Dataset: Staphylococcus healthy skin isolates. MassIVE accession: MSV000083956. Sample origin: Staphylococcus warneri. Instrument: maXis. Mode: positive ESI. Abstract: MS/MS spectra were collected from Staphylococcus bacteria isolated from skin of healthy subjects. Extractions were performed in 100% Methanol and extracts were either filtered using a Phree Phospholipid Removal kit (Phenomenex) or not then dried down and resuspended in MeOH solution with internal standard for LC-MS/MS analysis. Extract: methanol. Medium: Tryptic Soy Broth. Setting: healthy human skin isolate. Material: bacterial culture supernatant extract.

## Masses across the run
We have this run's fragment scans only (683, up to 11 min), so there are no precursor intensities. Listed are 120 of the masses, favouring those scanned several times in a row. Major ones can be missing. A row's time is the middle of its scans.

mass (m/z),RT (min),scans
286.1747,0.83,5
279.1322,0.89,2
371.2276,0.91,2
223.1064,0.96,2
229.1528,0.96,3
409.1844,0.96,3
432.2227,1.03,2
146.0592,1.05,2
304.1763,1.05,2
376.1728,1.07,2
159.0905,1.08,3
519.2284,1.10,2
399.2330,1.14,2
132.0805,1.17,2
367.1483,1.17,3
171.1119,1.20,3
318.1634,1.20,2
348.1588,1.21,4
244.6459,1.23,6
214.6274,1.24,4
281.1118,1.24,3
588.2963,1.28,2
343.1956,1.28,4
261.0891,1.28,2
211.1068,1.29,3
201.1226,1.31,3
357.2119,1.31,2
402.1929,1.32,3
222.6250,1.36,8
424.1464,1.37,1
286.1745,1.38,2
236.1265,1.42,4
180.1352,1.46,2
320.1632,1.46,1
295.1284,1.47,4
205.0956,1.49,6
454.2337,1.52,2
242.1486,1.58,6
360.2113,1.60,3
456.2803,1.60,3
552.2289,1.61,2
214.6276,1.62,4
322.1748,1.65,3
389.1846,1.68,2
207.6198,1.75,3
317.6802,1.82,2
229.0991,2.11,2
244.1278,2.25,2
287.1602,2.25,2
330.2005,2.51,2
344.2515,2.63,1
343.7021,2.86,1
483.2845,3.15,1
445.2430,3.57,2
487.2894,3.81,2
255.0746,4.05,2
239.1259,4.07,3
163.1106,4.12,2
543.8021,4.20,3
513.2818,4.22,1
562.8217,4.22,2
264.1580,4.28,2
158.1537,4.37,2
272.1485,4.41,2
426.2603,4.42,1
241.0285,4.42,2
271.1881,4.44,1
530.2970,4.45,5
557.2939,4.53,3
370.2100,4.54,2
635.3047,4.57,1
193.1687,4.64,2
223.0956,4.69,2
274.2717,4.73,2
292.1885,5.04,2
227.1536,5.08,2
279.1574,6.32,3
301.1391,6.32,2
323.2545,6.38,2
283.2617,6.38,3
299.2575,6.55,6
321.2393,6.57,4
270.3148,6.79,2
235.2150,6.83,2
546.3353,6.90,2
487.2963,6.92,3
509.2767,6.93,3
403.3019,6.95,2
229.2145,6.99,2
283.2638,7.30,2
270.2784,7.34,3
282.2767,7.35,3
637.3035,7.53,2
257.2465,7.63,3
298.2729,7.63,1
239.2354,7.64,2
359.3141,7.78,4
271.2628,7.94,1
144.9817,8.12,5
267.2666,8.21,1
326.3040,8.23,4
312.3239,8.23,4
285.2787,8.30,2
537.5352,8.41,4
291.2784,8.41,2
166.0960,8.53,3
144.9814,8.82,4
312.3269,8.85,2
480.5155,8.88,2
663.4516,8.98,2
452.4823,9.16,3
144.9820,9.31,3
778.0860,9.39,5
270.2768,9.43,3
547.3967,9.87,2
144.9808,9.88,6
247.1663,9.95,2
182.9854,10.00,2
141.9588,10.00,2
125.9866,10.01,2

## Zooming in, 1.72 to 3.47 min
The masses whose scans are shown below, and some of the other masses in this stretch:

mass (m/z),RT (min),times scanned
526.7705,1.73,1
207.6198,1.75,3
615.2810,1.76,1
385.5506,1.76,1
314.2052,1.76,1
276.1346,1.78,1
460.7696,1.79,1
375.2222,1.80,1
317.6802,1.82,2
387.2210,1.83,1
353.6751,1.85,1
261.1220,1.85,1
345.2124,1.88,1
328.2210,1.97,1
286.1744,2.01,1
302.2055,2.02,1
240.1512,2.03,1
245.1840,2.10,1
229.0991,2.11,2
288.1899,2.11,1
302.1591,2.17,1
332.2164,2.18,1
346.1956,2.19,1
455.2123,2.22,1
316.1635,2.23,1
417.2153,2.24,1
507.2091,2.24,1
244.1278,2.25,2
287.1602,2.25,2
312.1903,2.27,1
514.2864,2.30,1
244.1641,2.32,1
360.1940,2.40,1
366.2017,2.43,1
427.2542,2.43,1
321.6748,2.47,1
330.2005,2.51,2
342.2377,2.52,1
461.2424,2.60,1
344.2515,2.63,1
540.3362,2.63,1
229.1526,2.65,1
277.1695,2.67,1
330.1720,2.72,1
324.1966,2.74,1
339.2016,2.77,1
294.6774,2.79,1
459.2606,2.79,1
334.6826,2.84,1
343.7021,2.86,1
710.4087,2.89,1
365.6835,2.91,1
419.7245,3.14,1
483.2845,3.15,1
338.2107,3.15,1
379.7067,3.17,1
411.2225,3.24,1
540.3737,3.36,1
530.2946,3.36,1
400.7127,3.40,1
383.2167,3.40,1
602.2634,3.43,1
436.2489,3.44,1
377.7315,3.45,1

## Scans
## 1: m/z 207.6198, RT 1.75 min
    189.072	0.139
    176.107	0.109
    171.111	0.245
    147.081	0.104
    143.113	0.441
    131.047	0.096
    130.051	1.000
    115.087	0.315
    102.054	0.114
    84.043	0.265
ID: Unassigned.

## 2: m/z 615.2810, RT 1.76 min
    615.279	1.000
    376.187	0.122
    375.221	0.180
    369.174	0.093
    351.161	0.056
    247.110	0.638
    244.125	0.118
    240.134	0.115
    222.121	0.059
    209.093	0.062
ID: Likely formula C26H42N6O9S ([M+H]+, ion C26H43N6O9S+). This scan alone may not settle the call.
Candidates for C26H42N6O9S [M+H]+, with the chance of each: CSCCC(NC(=O)C1CCCN1C(=O)C(CCC(=O)O)NC(=O)C(CCCCN)NC(=O)C1CCC(=O)N1)C(=O)O (in silico), p=13% | something else, p=87%

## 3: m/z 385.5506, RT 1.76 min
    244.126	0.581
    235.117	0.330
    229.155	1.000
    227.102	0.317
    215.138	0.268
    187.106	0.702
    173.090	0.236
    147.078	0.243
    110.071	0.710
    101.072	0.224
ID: Small ions: 101.072 C4H9N2O+.

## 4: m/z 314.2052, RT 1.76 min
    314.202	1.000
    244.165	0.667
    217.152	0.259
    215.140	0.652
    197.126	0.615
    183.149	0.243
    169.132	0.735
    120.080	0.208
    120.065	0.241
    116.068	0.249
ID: Ranked ion formulas (unconfirmed): C15H28N3O4+ 0.15.

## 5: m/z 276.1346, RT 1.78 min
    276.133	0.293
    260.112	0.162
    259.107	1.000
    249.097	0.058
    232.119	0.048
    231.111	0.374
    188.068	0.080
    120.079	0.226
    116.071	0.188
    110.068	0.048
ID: Neutral losses: NH3 to 259.107. Assigned ions: 259.107 C14H15N2O3+, 231.111 C13H15N2O2+, 116.071 C5H10NO2+. [M+H]+ of C14H17N3O3; a weak lead is Cyclo(S-Phe-S-Gln), NC(=O)CCC1NC(=O)C(Cc2ccccc2)NC1=O or something close to it. Likely class: Carboxylic acids and derivatives.

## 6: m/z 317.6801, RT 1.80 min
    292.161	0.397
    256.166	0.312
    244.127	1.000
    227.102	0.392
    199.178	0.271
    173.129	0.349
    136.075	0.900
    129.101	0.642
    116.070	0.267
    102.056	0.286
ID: Small ions: 116.070 C5H10NO2+, 102.056 C4H8NO2+.

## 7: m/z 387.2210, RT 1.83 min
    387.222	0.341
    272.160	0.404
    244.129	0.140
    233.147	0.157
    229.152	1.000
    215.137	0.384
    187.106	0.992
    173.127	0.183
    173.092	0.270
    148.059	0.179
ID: Likely formula C17H30N4O6 ([M+H]+, ion C17H31N4O6+).

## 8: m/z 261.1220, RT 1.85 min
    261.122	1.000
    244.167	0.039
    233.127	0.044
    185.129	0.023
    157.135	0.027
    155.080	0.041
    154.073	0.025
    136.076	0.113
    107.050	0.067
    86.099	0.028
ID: Neutral losses: CO to 233.127. [M+H]+ of C14H16N2O3; probably cyclo(tyrosyl-prolyl), O=C1NC(Cc2ccc(O)cc2)C(=O)N2CCCC12 or a near isomer. Likely class: Carboxylic acids and derivatives.

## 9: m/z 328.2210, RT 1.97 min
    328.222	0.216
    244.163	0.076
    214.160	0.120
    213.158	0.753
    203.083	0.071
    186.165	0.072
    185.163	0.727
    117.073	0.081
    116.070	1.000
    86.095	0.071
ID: Likely formula C16H29N3O4 ([M+H]+, ion C16H30N3O4+). Likely class: Carboxylic acids and derivatives.
Candidates for C16H29N3O4 [M+H]+, with the chance of each: Val-Leu-Pro, CC(C)CC(NC(=O)C(N)C(C)C)C(=O)N1CCCC1C(=O)O, p=29% | Val-Ile-Pro, CCC(C)C(NC(=O)C(N)C(C)C)C(=O)N1CCCC1C(=O)O, p=14% | Ile-Val-Pro, CCC(C)C(N)C(=O)NC(C(=O)N1CCCC1C(=O)O)C(C)C, p=6% | Leu-Val-Pro, CC(C)CC(N)C(=O)NC(C(=O)N1CCCC1C(=O)O)C(C)C, p=5% | something else, p=46%

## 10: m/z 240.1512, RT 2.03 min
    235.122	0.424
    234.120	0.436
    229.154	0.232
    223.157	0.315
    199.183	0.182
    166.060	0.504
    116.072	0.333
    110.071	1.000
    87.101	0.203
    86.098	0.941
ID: Small ions: 86.098 C5H12N+.

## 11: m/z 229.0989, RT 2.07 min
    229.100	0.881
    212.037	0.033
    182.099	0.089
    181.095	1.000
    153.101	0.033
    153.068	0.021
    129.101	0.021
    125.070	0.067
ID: Neutral losses: CH4S to 181.095. Assigned ions: 181.095 C9H13N2O2+, 125.070 C6H9N2O+. [M+H]+ of C10H16N2O2S; a weak lead is cyclo(methionylpropyl), CSCCC1NC(=O)C2CCCN2C1=O or something close to it.

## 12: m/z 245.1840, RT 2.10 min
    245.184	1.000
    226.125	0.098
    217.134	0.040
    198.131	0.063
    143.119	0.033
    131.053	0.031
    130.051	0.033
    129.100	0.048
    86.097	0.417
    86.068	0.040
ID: Likely formula C12H24N2O3 ([M+H]+, ion C12H25N2O3+). Likely class: Carboxylic acids and derivatives.

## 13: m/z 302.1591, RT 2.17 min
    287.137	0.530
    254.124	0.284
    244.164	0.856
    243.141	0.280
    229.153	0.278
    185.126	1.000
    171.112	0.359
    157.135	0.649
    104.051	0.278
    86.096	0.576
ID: Small ions: 86.096 C5H12N+.

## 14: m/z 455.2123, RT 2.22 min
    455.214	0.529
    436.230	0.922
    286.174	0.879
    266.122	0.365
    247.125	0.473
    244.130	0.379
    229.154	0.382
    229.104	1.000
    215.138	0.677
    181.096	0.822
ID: Likely formula C20H30N4O8 ([M+H]+, ion C20H31N4O8+). This scan alone may not settle the call.
Candidates for C20H30N4O8 [M+H]+, with the chance of each: CC(C)C(NC(=O)C1CCCN1C(=O)C(CCC(=O)O)NC(=O)C1CCC(=O)N1)C(=O)O (in silico), p=13% | something else, p=87%

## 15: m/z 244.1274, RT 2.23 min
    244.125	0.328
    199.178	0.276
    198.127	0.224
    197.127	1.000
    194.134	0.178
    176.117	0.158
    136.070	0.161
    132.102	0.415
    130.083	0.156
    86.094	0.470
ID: Ion formula probably C10H18N3O4+. This scan alone may not settle the call.

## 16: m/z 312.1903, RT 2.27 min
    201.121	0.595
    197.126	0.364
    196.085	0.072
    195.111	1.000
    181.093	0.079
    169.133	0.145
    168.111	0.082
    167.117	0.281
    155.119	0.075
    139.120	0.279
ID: Small ions: 155.119 C8H15N2O+. Ranked ion formulas (unconfirmed): C15H26N3O4+ 0.69. Top candidate: [M+H]+ of C15H25N3O4.

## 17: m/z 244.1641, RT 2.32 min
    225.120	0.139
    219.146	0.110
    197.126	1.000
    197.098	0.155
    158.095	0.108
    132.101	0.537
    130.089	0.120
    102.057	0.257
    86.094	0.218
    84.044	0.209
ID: Ranked ion formulas (unconfirmed): C11H22N3O3+ 0.09.

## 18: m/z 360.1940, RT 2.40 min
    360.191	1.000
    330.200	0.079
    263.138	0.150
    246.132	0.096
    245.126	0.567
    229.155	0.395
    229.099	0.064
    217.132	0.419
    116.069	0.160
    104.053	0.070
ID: [M+H]+ of C19H25N3O4; a weak lead is Pro-Phe-Pro, O=C(NC(Cc1ccccc1)C(=O)N1CCCC1C(=O)O)C1CCCN1 or something close to it. Likely class: Polypeptides. This scan alone may not settle the call.

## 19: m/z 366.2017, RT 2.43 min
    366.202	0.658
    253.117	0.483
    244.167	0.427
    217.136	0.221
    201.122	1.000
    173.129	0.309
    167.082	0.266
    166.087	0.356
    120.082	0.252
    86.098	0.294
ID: Fragments: 253.117 C12H17N2O4+, 201.122 C9H17N2O3+, 173.129 C8H17N2O2+, 167.082 C8H11N2O2+, 166.087 C9H12NO2+, 86.098 C5H12N+. Ion formula probably C18H28N3O5+.
Candidates for C18H27N3O5 [M+H]+, with the chance of each: Leu-Ser-Phe, CC(C)CC(N)C(=O)NC(CO)C(=O)NC(Cc1ccccc1)C(=O)O, p=15% | Ser-Leu-Phe, CC(C)CC(NC(=O)C(N)CO)C(=O)NC(Cc1ccccc1)C(=O)O, p=10% | Ser-Ile-Phe, CCC(C)C(NC(=O)C(N)CO)C(=O)NC(Cc1ccccc1)C(=O)O, p=7% | Ile-Ser-Phe, CCC(C)C(N)C(=O)NC(CO)C(=O)NC(Cc1ccccc1)C(=O)O, p=5% | CC(C)CC(NC(=O)C(O)CN)C(=O)NC(Cc1ccccc1)C(=O)O, p=4% | something else, p=59%

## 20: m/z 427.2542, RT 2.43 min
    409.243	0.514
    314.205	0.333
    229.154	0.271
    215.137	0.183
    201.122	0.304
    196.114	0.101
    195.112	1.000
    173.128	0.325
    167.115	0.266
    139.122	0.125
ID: Neutral losses: H2O to 409.243. Ion formula probably C20H35N4O6+. This scan alone may not settle the call.

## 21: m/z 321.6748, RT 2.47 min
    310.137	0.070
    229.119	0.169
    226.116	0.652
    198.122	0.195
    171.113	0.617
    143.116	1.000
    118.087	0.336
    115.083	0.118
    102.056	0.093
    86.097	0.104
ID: Small ions: 118.087 C5H12NO2+, 102.056 C4H8NO2+, 86.097 C5H12N+.

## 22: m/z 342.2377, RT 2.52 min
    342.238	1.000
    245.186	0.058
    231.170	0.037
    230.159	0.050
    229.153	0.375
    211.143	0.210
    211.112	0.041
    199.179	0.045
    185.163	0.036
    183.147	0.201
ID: Fragments: 245.186 C12H25N2O3+, 229.153 C11H21N2O3+, 211.143 C11H19N2O2+. [M+H]+ of C17H31N3O4; probably diprotin A, CCC(C)C(N)C(=O)N1CCCC1C(=O)NC(C(=O)O)C(C)CC or a near isomer.
Candidates for C17H31N3O4 [M+H]+, with the chance of each: diprotin A, CCC(C)C(N)C(=O)N1CCCC1C(=O)NC(C(=O)O)C(C)CC, p=36% | Leu-Pro-Ile, CCC(C)C(NC(=O)C1CCCN1C(=O)C(N)CC(C)C)C(=O)O, p=13% | CCC(C)C(NC(=O)C1CCCN1C(=O)C(N)C(C)(C)C)C(=O)O, p=4% | Ile-Pro-Leu, CCC(C)C(N)C(=O)N1CCCC1C(=O)NC(CC(C)C)C(=O)O, p=3% | something else, p=44%

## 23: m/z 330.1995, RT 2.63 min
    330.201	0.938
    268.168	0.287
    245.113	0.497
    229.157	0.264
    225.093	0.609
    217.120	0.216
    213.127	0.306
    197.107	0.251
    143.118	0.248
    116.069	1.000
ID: Ion formula probably C15H28N3O5+. This scan alone may not settle the call.

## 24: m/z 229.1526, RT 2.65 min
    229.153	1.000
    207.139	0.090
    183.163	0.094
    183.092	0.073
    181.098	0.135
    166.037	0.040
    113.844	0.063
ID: Ion formula C11H21N2O3+; adduct and structure open. This scan alone may not settle the call.

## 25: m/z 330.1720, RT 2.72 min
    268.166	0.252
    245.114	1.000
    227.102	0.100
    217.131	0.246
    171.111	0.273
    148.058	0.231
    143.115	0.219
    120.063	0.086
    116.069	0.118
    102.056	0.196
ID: Small ions: 116.069 C5H10NO2+, 102.056 C4H8NO2+.

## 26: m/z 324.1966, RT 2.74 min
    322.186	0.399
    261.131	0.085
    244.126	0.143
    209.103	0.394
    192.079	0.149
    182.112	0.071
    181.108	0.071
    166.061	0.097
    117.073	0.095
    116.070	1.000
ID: Small ions: 116.070 C5H10NO2+.

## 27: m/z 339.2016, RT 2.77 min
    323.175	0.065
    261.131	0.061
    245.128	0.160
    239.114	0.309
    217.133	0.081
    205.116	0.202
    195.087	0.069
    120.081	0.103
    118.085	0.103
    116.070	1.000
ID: Ion formula probably C16H27N4O4+.

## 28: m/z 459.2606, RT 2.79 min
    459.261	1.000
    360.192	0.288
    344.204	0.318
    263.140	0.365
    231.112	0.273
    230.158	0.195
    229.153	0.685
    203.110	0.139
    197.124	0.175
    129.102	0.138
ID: Likely formula C24H34N4O5 ([M+H]+, ion C24H35N4O5+). This scan alone may not settle the call.

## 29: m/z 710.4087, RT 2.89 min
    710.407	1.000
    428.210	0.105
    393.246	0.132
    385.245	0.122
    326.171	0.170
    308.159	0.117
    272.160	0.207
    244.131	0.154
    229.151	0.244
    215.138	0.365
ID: No confident match or formula.

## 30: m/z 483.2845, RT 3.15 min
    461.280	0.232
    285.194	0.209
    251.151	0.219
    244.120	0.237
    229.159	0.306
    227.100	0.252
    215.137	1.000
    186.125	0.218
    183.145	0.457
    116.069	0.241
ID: Small ions: 116.069 C5H10NO2+.

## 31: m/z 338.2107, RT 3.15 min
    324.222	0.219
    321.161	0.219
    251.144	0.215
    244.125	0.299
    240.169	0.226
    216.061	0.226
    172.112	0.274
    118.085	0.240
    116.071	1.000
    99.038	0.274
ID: Small ions: 118.085 C5H12NO2+, 116.071 C5H10NO2+.

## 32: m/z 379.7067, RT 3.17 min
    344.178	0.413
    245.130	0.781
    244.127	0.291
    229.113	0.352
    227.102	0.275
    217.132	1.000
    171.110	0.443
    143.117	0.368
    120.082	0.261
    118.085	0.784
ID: Small ions: 118.085 C5H12NO2+.

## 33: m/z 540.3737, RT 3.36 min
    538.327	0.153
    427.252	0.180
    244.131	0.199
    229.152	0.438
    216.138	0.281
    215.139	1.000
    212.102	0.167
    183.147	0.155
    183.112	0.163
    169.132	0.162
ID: Ion formula probably C27H50N5O6+.

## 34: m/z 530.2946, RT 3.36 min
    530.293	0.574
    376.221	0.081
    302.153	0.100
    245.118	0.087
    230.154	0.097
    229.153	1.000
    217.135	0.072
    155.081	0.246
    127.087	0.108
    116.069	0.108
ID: [M+H]+ of C27H39N5O6; a weak lead is CCC(C)C(NC(=O)C1CCCN1C(=O)C(Cc1ccccc1)NC(=O)C1CCCN1C(=O)CN)C(=O)O or something close to it. Likely class: Polypeptides. This scan alone may not settle the call.
Candidates for C27H39N5O6 [M+H]+, with the chance of each: CCC(C)C(NC(=O)C1CCCN1C(=O)C(Cc1ccccc1)NC(=O)C1CCCN1C(=O)CN)C(=O)O, p=40% | CC(C)CC(NC(=O)C1CCCN1C(=O)C(Cc1ccccc1)NC(=O)C1CCCN1C(=O)CN)C(=O)O, p=13% | something else, p=47%

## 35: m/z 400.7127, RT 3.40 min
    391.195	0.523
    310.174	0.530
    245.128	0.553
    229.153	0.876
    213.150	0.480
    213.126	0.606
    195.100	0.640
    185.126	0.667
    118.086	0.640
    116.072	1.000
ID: Small ions: 118.086 C5H12NO2+.

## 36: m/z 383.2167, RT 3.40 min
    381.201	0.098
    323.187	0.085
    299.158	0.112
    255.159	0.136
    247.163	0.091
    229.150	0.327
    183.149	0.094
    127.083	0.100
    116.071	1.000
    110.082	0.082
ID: Small ions: 116.071 C5H10NO2+.

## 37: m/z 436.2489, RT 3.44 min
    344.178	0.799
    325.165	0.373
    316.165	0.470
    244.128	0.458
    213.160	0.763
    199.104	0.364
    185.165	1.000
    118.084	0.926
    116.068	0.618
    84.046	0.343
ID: Small ions: 118.084 C5H12NO2+.

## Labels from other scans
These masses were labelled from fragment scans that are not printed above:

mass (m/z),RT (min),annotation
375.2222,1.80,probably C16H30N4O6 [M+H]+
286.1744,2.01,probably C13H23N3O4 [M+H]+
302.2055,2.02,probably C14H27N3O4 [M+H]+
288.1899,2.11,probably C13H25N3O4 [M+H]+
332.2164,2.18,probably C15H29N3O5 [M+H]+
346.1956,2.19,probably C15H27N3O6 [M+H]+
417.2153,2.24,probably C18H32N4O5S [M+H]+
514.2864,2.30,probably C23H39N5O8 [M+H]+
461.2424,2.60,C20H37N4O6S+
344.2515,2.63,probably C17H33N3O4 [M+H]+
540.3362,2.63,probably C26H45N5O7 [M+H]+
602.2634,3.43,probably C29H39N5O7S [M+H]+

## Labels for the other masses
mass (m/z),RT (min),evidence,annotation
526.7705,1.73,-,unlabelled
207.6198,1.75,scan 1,unlabelled
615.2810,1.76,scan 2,probably C26H42N6O9S [M+H]+
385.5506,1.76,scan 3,unlabelled
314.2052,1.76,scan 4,unlabelled
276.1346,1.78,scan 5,"tentatively Cyclo(S-Phe-S-Gln) or an isomer, C14H17N3O3 [M+H]+"
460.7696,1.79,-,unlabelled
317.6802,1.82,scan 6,unlabelled
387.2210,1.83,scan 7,probably C17H30N4O6 [M+H]+
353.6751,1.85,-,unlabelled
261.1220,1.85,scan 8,"likely cyclo(tyrosyl-prolyl) or an isomer, C14H16N2O3 [M+H]+"
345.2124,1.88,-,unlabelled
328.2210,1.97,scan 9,probably C16H29N3O4 [M+H]+
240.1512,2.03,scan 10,unlabelled
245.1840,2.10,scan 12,probably C12H24N2O3 [M+H]+
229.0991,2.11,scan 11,"tentatively cyclo(methionylpropyl) or an isomer, C10H16N2O2S [M+H]+"
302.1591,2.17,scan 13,unlabelled
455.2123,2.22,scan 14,probably C20H30N4O8 [M+H]+
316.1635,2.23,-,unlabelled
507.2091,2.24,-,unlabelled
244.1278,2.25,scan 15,tentatively C10H18N3O4+
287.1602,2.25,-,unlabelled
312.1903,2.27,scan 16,unlabelled
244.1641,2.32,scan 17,unlabelled
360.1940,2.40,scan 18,"tentatively Pro-Phe-Pro or an isomer, C19H25N3O4 [M+H]+"
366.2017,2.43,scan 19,tentatively C18H28N3O5+
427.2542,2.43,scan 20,tentatively C20H35N4O6+
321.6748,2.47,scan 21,unlabelled
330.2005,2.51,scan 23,tentatively C15H28N3O5+
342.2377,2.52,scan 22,"likely diprotin A or an isomer, C17H31N3O4 [M+H]+"
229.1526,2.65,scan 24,probably C11H21N2O3+
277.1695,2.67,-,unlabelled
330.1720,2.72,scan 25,unlabelled
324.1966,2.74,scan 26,unlabelled
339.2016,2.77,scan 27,tentatively C16H27N4O4+
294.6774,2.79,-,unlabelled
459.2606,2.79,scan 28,probably C24H34N4O5 [M+H]+
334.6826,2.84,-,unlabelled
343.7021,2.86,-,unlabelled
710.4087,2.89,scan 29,unlabelled
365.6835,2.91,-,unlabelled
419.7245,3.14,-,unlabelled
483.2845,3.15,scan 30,unlabelled
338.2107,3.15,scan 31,unlabelled
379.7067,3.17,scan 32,unlabelled
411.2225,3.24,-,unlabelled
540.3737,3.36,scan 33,tentatively C27H50N5O6+
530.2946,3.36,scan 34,"tentatively CCC(C)C(NC(=O)C1CCCN1C(=O)C(Cc1ccccc1)NC(=O)C1CCCN1C(=O)CN)C(=O)O or an isomer, C27H39N5O6 [M+H]+"
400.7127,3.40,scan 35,unlabelled
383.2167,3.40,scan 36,unlabelled
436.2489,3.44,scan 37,unlabelled
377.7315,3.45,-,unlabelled